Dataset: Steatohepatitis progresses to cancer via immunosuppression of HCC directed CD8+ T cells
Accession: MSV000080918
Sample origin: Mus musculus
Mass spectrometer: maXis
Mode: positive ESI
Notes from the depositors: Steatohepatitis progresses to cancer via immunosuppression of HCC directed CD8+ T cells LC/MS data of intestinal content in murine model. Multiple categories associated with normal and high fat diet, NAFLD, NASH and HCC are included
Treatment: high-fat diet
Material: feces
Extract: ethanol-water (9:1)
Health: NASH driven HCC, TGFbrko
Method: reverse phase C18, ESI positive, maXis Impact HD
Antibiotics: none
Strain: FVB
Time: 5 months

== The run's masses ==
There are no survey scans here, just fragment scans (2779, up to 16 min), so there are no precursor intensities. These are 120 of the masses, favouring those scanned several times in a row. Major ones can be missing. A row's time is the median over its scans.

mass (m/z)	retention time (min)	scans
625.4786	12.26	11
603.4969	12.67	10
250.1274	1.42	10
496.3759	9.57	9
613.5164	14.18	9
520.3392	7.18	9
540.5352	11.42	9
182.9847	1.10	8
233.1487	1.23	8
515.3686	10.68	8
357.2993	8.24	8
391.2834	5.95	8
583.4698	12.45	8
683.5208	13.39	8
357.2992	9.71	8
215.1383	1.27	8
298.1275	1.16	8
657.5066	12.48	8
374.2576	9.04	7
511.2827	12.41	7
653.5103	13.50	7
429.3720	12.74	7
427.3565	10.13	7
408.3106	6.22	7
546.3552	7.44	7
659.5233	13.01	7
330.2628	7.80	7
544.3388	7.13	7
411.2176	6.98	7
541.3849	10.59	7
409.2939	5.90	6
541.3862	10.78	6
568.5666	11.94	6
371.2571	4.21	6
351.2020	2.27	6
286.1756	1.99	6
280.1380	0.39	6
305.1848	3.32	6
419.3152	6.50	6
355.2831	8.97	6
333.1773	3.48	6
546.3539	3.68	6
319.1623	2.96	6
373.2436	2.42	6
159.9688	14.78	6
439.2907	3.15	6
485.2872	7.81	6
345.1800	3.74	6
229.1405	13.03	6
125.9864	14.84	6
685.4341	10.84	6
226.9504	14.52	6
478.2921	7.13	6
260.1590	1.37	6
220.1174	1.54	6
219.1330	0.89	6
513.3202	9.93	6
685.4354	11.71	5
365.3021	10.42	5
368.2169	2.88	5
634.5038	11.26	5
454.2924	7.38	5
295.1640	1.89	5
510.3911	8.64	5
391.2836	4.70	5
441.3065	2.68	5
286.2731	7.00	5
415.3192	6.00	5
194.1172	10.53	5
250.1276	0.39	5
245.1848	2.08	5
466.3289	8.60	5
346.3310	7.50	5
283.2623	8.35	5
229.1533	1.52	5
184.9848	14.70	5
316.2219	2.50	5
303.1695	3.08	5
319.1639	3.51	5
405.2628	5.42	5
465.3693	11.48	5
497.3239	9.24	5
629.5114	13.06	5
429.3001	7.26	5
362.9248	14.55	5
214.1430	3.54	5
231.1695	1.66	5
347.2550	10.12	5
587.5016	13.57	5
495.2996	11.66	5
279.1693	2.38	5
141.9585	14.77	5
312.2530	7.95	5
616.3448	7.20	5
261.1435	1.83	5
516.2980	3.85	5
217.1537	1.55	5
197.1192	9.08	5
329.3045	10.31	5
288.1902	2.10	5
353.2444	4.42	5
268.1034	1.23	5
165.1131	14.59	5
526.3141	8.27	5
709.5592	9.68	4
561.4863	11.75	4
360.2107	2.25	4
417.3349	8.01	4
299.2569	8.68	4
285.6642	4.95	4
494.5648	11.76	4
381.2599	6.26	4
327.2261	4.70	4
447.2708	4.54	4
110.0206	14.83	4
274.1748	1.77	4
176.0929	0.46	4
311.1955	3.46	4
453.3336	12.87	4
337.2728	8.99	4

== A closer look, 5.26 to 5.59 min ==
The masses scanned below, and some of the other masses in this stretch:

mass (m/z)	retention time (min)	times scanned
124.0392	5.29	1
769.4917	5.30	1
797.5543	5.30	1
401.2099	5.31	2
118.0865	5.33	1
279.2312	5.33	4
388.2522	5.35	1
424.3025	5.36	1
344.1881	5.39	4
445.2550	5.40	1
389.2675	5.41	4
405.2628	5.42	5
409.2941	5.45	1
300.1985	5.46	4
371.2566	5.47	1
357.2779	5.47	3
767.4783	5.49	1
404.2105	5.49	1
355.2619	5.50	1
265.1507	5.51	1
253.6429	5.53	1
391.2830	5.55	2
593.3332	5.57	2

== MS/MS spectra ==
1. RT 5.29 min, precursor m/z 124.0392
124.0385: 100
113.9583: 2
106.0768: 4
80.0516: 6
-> Ion formula C6H6NO2+; adduct and structure open.

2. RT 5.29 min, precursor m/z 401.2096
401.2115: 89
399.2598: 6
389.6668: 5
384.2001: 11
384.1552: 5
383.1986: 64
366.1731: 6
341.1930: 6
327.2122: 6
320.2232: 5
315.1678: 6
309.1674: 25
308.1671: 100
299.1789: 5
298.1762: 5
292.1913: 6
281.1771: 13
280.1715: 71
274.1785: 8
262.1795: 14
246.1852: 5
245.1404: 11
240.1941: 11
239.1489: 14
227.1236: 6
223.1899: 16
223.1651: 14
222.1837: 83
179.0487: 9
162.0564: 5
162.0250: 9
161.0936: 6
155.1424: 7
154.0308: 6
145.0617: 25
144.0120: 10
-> C19H33N2O5S+; most likely C19H32N2O5S as [M+H]+. No structure assigned. Estimated probability 0.79.
Assigned peaks: 401.2115 precursor | 383.1986 C19H31N2O4S+ | 366.1731 C19H28NO4S+ | 320.2232 C19H30NO3+ | 315.1678 C18H23N2O3+ | 308.1671 C17H26NO2S+ | 299.1789 C15H27N2O2S+ | 292.1913 C17H26NO3+ | 280.1715 C16H26NOS+ | 274.1785 C17H24NO2+ | 262.1795 C16H24NO2+ | 246.1852 C16H24NO+ | 240.1941 C14H26NO2+ | 223.1651 C9H23N2O4+ | 222.1837 C14H24NO+ | 155.1424 C10H19O+ | 144.0120 C5H6NO2S+

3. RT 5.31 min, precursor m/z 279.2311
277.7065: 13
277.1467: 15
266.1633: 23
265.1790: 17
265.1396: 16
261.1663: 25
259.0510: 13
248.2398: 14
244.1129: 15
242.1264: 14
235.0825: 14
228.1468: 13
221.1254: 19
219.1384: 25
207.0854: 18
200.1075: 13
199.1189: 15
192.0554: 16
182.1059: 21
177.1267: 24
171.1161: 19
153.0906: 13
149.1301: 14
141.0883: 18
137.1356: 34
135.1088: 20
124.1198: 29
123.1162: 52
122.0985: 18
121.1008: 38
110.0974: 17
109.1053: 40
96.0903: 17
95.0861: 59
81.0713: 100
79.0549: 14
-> Low-mass fragments fit 123.1162 C9H15+, 121.1008 C9H13+, 95.0861 C7H11+, 79.0549 C6H7+. Formula: undetermined. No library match.

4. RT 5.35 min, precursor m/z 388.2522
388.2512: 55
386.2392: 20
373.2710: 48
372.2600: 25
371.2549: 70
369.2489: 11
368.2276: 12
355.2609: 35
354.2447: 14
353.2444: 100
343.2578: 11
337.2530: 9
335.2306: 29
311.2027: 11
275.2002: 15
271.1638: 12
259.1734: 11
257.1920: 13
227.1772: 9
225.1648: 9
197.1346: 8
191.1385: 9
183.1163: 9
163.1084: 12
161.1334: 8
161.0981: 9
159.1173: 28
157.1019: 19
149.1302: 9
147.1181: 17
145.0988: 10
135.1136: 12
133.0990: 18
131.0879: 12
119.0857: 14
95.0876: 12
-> Low-mass fragments fit 159.1173 C12H15+, 157.1019 C12H13+, 119.0857 C9H11+. Formula: undetermined. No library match.

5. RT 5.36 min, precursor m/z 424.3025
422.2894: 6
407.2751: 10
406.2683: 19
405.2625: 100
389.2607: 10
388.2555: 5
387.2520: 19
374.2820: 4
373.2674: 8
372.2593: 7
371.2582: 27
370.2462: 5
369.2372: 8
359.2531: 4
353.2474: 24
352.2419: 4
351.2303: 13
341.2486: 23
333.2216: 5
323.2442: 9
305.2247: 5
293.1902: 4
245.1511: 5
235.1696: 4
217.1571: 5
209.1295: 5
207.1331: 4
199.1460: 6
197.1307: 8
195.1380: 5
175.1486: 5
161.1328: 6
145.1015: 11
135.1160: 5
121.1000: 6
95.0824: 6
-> Ion formula C24H42NO5+; adduct and structure open. A better scan would help confirm this.

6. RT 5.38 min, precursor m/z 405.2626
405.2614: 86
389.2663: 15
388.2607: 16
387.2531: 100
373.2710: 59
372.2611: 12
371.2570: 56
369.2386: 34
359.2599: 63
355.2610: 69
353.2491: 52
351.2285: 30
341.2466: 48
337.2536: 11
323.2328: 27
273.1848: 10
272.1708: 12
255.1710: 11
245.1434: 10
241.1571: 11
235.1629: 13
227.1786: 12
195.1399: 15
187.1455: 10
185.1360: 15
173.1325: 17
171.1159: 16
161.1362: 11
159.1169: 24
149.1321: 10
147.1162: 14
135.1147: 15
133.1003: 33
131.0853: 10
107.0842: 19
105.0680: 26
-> Ion formula C24H37O5+; adduct and structure open.

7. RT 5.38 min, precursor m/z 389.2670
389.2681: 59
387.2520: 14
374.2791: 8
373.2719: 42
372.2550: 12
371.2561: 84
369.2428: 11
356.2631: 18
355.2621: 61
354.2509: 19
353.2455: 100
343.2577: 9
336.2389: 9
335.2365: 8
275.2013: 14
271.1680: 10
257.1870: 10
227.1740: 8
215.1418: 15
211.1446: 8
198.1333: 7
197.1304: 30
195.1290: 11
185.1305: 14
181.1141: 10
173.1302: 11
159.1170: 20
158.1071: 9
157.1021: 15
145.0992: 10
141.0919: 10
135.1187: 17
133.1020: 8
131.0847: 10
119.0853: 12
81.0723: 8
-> Ion formula C24H37O4+; adduct and structure open.

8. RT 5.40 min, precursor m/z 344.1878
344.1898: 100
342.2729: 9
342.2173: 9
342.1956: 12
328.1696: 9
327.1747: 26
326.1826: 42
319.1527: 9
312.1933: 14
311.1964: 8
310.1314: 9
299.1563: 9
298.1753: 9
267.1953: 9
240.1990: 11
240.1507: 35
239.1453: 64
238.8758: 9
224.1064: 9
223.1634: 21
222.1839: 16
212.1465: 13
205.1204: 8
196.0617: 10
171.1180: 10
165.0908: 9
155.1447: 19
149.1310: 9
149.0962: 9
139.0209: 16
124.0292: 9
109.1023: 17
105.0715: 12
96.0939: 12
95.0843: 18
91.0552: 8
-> Best ion formula, uncertain: C17H30NO4S+. A better scan would help confirm this.

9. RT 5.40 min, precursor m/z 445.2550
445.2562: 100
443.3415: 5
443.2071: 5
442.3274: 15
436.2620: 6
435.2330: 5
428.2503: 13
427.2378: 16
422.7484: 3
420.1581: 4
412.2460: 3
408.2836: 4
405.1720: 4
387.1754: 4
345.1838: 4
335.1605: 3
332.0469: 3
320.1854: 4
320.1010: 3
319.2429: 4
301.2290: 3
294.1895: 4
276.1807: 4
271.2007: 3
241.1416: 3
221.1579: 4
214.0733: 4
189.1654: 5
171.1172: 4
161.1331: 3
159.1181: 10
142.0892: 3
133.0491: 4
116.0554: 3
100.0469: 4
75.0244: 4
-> Best ion formula, uncertain: C24H38NaO6+.

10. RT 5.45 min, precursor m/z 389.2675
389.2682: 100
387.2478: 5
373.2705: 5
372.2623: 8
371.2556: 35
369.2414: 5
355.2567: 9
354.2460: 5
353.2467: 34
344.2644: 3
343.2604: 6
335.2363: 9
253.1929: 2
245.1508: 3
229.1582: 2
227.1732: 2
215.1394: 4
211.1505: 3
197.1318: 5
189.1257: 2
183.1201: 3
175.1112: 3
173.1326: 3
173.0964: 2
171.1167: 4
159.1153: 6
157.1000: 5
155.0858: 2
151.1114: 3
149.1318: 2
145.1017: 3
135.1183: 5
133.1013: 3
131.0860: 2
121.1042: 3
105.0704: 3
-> Ion formula C24H37O4+; adduct and structure open. Estimated probability 1.00. Likely class: Steroids and steroid derivatives.
Assigned peaks: 389.2682 precursor | 371.2556 C24H35O3+ | 353.2467 C24H33O2+ | 343.2604 C23H35O2+ | 335.2363 C24H31O+ | 229.1582 C16H21O+ | 197.1318 C15H17+ | 175.1112 C12H15O+ | 173.1326 C13H17+ | 173.0964 C12H13O+ | 171.1167 C13H15+ | 157.1000 C12H13+ | 155.0858 C12H11+ | 151.1114 C10H15O+ | 149.1318 C11H17+ | 145.1017 C11H13+ | 133.1013 C10H13+ | 131.0860 C10H11+ | 105.0704 C8H9+
Candidates, with the chance of each: 3beta-Hydroxy-11-oxo-5beta-chol-8-en-24-oic Acid, CC(CCC(=O)O)C1CCC2C3=C(C(=O)CC21C)C1(C)CCC(O)CC1CC3 as [M+H]+, p=0.04 | 3,12-Diketocholanic acid, CC(CCC(=O)O)C1CCC2C3CCC4CC(=O)CCC4(C)C3CC(=O)C12C as [M+H]+, p=0.04 | 3beta,7alpha,12alpha-Trihydroxychol-5-en-24-oic Acid, CC(CCC(=O)O)C1CCC2C3C(O)C=C4CC(O)CCC4(C)C3CC(O)C12C as [M+H-H2O]+, p=0.03 | something else, p=0.89

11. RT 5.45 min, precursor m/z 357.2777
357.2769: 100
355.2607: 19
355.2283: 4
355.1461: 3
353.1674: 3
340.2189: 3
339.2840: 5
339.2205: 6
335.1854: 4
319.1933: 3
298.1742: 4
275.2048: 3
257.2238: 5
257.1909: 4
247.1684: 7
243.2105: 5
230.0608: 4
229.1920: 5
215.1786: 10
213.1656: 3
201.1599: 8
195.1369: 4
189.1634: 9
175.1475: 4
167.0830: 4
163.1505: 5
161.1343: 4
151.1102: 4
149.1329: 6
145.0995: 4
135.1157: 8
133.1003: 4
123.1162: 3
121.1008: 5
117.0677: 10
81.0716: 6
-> Ion formula C24H37O2+; adduct and structure open.

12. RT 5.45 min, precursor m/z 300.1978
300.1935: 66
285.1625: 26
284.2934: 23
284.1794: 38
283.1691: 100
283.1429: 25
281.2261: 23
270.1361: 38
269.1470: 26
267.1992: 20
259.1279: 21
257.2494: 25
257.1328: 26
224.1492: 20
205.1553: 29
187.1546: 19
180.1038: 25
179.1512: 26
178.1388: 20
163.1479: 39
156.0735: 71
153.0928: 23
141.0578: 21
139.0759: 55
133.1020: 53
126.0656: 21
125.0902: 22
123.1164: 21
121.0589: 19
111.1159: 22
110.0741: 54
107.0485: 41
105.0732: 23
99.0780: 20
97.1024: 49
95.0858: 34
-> Best ion formula, uncertain: C16H30NO2S+. A better scan would help confirm this.

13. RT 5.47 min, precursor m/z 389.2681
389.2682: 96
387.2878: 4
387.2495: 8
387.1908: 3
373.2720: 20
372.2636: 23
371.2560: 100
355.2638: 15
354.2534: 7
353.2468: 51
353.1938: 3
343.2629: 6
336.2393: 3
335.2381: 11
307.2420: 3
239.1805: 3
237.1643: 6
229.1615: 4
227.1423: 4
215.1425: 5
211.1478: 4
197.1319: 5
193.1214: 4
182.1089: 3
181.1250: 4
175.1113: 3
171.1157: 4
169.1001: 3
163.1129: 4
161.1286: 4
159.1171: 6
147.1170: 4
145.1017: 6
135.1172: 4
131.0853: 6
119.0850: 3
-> Ion formula C24H37O4+; adduct and structure open. Estimated probability 1.00. Likely class: Steroids and steroid derivatives.
Assigned peaks: 389.2682 precursor | 372.2636 C24H36O3+• | 371.2560 C24H35O3+ | 353.2468 C24H33O2+ | 343.2629 C23H35O2+ | 335.2381 C24H31O+ | 215.1425 C15H19O+ | 197.1319 C15H17+ | 193.1214 C12H17O2+ | 159.1171 C12H15+ | 147.1170 C11H15+ | 145.1017 C11H13+ | 131.0853 C10H11+

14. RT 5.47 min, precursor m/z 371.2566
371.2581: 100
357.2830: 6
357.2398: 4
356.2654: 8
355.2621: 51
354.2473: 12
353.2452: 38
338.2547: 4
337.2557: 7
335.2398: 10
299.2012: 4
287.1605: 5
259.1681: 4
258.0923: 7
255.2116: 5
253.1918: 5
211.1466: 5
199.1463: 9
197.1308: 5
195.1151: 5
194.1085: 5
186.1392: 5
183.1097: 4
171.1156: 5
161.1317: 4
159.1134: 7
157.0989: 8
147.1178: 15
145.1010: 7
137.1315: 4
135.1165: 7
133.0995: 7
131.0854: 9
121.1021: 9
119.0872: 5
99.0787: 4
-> Ion formula C24H35O3+; adduct and structure open.

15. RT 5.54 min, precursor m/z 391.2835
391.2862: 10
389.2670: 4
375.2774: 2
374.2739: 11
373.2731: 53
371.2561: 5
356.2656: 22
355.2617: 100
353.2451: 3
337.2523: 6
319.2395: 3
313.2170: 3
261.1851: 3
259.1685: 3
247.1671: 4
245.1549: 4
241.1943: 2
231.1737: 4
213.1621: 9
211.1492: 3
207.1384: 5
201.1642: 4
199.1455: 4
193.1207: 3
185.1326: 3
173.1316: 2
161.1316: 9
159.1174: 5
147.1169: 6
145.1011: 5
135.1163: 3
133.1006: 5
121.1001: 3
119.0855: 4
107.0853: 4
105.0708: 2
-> Ion formula C24H39O4+; adduct and structure open. Estimated probability 1.00. Likely class: Steroids and steroid derivatives.
Assigned peaks: 391.2862 precursor | 373.2731 C24H37O3+ | 355.2617 C24H35O2+ | 337.2523 C24H33O+ | 213.1621 C16H21+ | 207.1384 C13H19O2+ | 161.1316 C12H17+ | 159.1174 C12H15+ | 147.1169 C11H15+ | 145.1011 C11H13+ | 133.1006 C10H13+ | 119.0855 C9H11+

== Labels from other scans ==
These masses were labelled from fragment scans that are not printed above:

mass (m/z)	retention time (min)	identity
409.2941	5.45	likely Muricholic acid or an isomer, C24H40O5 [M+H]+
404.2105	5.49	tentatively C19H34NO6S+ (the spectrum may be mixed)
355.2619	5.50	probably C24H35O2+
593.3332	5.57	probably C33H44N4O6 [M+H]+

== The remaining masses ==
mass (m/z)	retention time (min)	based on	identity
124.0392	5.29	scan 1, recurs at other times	probably C6H6NO2+ (perhaps background, or a peak's tail)
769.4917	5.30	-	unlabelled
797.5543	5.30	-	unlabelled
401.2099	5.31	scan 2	probably C19H32N2O5S [M+H]+
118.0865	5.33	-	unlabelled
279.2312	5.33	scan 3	unlabelled
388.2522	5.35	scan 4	unlabelled
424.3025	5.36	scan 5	probably C24H42NO5+
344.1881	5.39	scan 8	tentatively C17H30NO4S+
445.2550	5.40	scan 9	tentatively C24H38NaO6+
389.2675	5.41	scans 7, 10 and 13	probably C24H37O4+
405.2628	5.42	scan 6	probably C24H37O5+
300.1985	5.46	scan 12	tentatively C16H30NO2S+
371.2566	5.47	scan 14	probably C24H35O3+
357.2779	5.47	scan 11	probably C24H37O2+
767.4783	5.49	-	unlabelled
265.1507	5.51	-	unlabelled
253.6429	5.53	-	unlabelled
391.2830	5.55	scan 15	C24H39O4+